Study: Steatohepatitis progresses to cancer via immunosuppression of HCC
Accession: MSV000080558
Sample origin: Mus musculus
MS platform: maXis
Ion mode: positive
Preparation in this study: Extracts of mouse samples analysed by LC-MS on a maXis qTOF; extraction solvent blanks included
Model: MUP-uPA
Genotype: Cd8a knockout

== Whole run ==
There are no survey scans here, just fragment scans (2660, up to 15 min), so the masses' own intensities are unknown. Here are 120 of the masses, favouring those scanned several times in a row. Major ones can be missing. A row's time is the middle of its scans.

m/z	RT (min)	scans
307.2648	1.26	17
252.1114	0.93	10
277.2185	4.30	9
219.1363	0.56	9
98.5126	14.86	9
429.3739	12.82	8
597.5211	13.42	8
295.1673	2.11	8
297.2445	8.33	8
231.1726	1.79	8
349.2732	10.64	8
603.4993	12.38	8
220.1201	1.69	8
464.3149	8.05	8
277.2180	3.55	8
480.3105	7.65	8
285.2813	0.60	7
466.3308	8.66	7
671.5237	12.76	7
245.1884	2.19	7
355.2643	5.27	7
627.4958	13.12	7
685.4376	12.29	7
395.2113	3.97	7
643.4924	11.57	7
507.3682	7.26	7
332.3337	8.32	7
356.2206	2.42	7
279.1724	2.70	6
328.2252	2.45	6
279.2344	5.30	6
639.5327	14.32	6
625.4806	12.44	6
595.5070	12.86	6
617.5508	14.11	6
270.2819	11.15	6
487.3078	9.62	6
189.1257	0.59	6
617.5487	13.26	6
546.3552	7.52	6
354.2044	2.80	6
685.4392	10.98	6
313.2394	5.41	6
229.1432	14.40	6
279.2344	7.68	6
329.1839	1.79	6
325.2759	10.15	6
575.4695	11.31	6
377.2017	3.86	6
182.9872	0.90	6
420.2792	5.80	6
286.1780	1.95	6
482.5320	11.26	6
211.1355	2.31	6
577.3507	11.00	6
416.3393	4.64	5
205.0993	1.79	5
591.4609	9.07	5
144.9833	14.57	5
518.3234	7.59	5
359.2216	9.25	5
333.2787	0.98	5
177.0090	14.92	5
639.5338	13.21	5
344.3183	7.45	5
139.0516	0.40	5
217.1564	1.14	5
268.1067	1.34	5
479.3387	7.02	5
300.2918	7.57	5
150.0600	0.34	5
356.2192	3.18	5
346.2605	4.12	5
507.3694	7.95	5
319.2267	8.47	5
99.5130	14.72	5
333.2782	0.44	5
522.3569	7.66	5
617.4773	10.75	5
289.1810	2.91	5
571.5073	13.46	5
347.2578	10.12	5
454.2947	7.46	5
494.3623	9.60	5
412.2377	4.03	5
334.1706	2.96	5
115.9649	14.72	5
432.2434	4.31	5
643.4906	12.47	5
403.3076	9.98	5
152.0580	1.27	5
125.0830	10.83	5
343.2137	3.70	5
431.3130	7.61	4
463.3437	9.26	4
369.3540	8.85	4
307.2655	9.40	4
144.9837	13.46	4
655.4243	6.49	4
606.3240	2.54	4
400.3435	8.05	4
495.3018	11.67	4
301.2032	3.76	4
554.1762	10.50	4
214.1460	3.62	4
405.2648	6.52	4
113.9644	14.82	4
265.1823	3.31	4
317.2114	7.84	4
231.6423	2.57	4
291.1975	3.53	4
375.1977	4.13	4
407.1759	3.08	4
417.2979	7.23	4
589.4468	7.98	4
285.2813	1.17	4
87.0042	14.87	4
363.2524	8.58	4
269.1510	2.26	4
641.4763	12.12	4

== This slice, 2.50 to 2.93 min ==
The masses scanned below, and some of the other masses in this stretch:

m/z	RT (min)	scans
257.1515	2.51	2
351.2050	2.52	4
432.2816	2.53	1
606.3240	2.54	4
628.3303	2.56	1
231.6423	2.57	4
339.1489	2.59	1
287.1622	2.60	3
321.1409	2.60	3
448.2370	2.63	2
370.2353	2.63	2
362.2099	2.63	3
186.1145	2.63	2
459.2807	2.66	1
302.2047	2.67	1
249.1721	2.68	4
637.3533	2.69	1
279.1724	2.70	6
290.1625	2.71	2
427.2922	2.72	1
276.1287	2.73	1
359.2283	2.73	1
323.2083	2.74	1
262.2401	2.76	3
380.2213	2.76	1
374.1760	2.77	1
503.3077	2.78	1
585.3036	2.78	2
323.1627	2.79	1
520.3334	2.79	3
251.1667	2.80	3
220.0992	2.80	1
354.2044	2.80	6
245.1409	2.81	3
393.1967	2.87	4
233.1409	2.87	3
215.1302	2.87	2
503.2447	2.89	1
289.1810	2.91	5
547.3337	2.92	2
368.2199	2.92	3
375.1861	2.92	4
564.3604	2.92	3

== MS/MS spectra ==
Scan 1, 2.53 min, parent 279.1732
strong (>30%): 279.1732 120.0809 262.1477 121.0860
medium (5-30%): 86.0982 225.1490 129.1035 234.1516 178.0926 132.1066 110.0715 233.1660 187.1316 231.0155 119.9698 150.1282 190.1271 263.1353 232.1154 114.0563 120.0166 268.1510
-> Composition C15H23N2O3+; not identified further. A better scan would help confirm this.

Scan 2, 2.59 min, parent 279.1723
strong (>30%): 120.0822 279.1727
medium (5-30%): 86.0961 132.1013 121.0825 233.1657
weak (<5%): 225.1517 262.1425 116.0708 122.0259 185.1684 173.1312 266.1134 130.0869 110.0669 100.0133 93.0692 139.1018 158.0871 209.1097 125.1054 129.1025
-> Tentatively H-Phe-Leu-OH, CC(C)CC(NC(=O)C(N)Cc1ccccc1)C(=O)O or a related isomer (C15H22N2O3, [M+H]+). (p = 0.53). Likely class: Carboxylic acids and derivatives.
Annotated peaks:
86.0961 C5H12N+
120.0822 C8H10N+
132.1013 C6H14NO2+
233.1657 C14H21N2O+ (CH2O2 lost)
279.1727 C15H23N2O3+ (precursor)

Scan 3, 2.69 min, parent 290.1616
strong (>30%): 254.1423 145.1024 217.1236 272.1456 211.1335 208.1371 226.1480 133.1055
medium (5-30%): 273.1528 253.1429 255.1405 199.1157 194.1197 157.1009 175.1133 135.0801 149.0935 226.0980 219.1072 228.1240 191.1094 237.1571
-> Neutral losses: 2 H2O to 254.1423.

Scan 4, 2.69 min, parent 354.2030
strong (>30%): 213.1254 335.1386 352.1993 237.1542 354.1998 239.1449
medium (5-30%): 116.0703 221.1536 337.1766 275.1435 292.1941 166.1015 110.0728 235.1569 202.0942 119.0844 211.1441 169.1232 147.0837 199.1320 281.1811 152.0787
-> Ion formula probably C17H28N3O5+. A better scan would help confirm this. (p = 0.74).
Annotated peaks:
116.0703 C5H10NO2+
119.0844 C9H11+
169.1232 C10H17O2+
199.1320 C11H19O3+
211.1441 C11H19N2O2+
221.1536 C14H21O2+
337.1766 C17H25N2O5+ (NH3 lost)
354.1998 C17H28N3O5+ (precursor)

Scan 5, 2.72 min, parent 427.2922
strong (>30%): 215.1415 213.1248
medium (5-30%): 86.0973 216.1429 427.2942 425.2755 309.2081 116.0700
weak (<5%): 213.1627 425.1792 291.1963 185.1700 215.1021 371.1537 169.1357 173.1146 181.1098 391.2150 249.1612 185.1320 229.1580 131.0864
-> Likely formula C21H38N4O5 ([M+H]+, ion C21H39N4O5+). (p = 0.94).
Possible structures for C21H38N4O5 [M+H]+ (probability):
8% CC(C)CC(NC(=O)C(N)C(C)C)C(=O)N1CCCC1C(=O)NC(C(=O)O)C(C)C
5% CCC(C)C(NC(=O)C(N)C(C)C)C(=O)N1CCCC1C(=O)NC(C(=O)O)C(C)C (in silico)
4% CC(C)CC(N)C(=O)NC(C(=O)N1CCCC1C(=O)NC(C(=O)O)C(C)C)C(C)C (in silico)
3% CCC(C)C(N)C(=O)NC(C(=O)N1CCCC1C(=O)NC(C(=O)O)C(C)C)C(C)C (in silico)
80% other
Annotated peaks:
86.0973 C5H12N+
116.0700 C5H10NO2+
213.1627 C16H21+
427.2942 C21H39N4O5+ (precursor)

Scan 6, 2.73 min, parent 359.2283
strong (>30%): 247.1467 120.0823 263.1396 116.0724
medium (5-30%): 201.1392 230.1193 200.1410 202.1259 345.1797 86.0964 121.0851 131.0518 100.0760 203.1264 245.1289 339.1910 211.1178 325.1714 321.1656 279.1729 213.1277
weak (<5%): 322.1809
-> Likely formula C16H30N4O5 ([M+H]+, ion C16H31N4O5+). A better scan would help confirm this. (p = 0.90).
Annotated peaks:
86.0964 C5H12N+
100.0760 C5H10NO+
120.0823 C8H10N+
201.1392 C13H17N2+
211.1178 C9H15N4O2+
230.1193 C14H16NO2+
245.1289 C14H17N2O2+
263.1396 C14H19N2O3+
279.1729 C15H23N2O3+

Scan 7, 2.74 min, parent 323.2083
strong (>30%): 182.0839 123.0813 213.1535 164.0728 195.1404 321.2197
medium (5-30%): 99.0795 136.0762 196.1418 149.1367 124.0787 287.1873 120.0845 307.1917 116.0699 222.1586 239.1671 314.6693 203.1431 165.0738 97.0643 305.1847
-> Neutral losses: 2 H2O to 287.1873. Low-mass fragments fit 116.0699 C5H10NO2+.

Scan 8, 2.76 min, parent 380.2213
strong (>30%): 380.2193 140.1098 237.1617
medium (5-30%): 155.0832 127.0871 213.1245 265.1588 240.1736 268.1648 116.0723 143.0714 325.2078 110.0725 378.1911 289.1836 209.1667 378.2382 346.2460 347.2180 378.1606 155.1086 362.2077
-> Ion formula probably C19H30N3O5+. A better scan would help confirm this. (p = 0.56).
Annotated peaks:
127.0871 C6H11N2O+
143.0714 C7H11O3+
209.1667 C12H21N2O+
213.1245 C10H17N2O3+
240.1736 C17H22N+
268.1648 C13H22N3O3+
362.2077 C19H28N3O4+ (H2O lost)
380.2193 C19H30N3O5+ (precursor)

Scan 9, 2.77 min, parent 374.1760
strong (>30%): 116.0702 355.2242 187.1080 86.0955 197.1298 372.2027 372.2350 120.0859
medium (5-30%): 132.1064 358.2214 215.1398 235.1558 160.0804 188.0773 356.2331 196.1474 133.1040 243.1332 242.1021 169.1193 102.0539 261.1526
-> Low-mass fragments fit 116.0702 C5H10NO2+, 102.0539 C4H8NO2+, 86.0955 C5H12N+.

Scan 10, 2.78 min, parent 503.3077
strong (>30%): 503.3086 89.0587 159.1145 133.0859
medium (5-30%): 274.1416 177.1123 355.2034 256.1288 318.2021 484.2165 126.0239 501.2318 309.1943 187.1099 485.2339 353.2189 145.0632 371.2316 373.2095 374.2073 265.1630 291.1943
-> Likely undecaethylene glycol, OCCOCCOCCOCCOCCOCCOCCOCCOCCOCCOCCO (C22H46O12, [M+H]+).

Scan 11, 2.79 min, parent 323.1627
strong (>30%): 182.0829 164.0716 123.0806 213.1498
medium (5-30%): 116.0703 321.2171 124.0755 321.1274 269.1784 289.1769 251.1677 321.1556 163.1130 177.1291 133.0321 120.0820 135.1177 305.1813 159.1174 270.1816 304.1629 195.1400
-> Ion formula probably C16H23N2O5+. A better scan would help confirm this. (p = 0.65).
Annotated peaks:
116.0703 C5H10NO2+
120.0820 C8H10N+
123.0806 C8H11O+
124.0755 C7H10NO+
135.1177 C10H15+
159.1174 C12H15+
163.1130 C11H15O+
164.0716 C9H10NO2+
177.1291 C12H17O+
182.0829 C9H12NO3+
213.1498 C12H21O3+

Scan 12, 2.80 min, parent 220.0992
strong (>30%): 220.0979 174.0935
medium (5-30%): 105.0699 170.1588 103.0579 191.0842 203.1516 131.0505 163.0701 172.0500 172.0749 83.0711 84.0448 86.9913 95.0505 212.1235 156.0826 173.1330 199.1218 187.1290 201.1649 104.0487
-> Ion formula probably C12H14NO3+. A better scan would help confirm this.

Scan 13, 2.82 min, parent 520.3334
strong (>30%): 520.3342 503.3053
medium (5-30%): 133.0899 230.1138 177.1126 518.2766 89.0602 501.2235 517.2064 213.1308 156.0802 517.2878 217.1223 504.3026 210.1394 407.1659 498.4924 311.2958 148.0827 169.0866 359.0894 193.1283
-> Elutes with scan 10, and the two masses fit one molecule, C22H46O12, as [M+H]+ there and [M+NH4]+ here. So this ion is probably C22H50NO12+.
Annotated peaks:
89.0602 C4H9O2+
156.0802 C11H10N+
169.0866 C9H13O3+
177.1126 C8H17O4+
217.1223 C14H17O2+
311.2958 C20H39O2+
503.3053 C22H47O12+ (NH3 lost)
504.3026 C21H46NO12+ (CH4 lost)
520.3342 C22H50NO12+ (precursor)

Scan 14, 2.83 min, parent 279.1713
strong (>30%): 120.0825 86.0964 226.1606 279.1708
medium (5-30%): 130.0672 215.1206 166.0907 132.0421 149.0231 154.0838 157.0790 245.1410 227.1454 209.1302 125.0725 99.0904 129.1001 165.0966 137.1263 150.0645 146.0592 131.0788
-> Composition C15H23N2O3+; not identified further. A better scan would help confirm this. Much of the strong signal is not assigned to this ion.

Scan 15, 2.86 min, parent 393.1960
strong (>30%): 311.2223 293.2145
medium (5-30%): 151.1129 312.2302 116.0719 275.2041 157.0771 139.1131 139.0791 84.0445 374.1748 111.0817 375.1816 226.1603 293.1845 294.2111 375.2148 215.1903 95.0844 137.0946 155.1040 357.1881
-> Low-mass fragments fit 139.1131 C9H15O+, 116.0719 C5H10NO2+, 111.0817 C7H11O+. Formula candidates: C17H34N2O4PS+ 0.27.

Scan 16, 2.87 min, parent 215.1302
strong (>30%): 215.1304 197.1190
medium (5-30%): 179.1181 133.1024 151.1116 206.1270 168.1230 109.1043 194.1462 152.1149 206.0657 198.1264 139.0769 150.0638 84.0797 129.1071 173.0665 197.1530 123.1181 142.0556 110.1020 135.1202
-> Neutral losses: H2O to 197.1190. Low-mass fragments fit 123.1181 C9H15+, 84.0797 C5H10N+.

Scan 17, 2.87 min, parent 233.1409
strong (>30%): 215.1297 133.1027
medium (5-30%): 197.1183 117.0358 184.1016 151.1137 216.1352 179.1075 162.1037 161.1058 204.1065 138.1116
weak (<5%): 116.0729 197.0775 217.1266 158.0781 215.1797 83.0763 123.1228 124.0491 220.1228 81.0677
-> Neutral losses: H2O to 215.1297, 2 H2O to 197.1183, 3 H2O to 179.1075. Formula candidates: C12H17N4O+ 0.17.

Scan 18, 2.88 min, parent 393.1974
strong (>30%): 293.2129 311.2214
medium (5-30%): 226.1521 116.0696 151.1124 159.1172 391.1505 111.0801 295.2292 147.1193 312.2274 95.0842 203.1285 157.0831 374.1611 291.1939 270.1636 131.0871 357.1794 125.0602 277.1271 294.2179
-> Low-mass fragments fit 159.1172 C12H15+, 116.0696 C5H10NO2+.

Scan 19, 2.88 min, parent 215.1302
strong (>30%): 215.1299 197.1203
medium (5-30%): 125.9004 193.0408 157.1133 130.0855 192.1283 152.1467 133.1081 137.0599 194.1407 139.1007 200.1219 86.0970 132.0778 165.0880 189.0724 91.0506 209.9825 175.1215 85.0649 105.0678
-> Neutral losses: H2O to 197.1203. Low-mass fragments fit 86.0970 C5H12N+.

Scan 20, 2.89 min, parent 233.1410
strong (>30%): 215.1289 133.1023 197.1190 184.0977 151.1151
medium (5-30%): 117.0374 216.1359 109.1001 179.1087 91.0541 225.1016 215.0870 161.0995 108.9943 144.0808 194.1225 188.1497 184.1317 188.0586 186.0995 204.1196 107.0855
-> Neutral losses: H2O to 215.1289, 2 H2O to 197.1190, 3 H2O to 179.1087. Formula candidates: C10H22N2O2P+ 0.16.

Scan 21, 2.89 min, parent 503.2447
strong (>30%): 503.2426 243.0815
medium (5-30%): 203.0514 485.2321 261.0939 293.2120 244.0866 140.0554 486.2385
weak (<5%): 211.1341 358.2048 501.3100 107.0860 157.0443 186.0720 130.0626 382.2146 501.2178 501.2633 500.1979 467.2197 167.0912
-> Neutral losses: H2O to 485.2321. Low-mass fragments fit 107.0860 C8H11+.

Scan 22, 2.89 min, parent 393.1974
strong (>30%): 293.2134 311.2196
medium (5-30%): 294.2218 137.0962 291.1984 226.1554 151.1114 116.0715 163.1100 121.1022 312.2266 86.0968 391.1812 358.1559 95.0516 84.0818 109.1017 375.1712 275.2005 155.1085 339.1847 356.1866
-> Low-mass fragments fit 121.1022 C9H13+, 116.0715 C5H10NO2+, 109.1017 C8H13+, 86.0968 C5H12N+, 84.0818 C5H10N+. Formula candidates: C17H34N2O4PS+ 0.14.

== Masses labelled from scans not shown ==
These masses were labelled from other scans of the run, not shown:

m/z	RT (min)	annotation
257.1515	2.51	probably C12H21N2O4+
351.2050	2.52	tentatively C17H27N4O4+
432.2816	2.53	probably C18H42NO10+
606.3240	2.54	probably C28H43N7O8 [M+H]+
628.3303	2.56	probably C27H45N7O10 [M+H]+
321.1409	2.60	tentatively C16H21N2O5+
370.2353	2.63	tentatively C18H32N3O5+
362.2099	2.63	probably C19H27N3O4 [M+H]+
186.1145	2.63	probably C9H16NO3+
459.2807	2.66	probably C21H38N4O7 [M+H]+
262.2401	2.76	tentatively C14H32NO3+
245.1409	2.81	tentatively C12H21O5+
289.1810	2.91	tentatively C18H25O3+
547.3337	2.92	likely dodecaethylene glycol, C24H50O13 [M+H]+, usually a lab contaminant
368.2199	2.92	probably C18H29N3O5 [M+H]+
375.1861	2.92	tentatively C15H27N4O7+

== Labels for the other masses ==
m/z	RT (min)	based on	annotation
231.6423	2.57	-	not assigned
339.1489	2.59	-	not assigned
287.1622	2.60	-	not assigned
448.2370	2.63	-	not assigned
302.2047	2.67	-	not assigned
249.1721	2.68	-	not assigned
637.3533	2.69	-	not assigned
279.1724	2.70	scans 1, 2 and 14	tentatively H-Phe-Leu-OH or an isomer, C15H22N2O3 [M+H]+
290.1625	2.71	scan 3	not assigned
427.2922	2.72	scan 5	probably C21H38N4O5 [M+H]+
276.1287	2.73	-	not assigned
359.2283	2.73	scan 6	probably C16H30N4O5 [M+H]+
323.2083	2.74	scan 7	not assigned
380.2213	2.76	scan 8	tentatively C19H30N3O5+
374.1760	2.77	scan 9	not assigned
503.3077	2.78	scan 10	likely undecaethylene glycol, C22H46O12 [M+H]+, usually a lab contaminant
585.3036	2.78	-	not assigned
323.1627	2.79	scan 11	tentatively C16H23N2O5+
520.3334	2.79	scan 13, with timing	probably [M+NH4]+ of the molecule that gives 503.3077 (likely undecaethylene glycol), usually a lab contaminant
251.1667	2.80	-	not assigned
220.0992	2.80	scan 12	tentatively C12H14NO3+
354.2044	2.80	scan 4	tentatively C17H28N3O5+
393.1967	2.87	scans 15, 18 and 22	not assigned
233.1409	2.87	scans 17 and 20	not assigned
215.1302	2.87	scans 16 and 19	not assigned
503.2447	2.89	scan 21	not assigned
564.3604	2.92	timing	probably [M+NH4]+ of the molecule that gives 547.3337 (likely dodecaethylene glycol), usually a lab contaminant

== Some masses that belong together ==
- At 2.78 min, 2 masses probably come from one molecule, likely undecaethylene glycol (C22H46O12), usually a lab contaminant: 503.3077 [M+H]+ and 520.3334 [M+NH4]+.
- At 2.92 min, 2 masses probably come from one molecule, likely dodecaethylene glycol (C24H50O13), usually a lab contaminant: 547.3337 [M+H]+ and 564.3604 [M+NH4]+.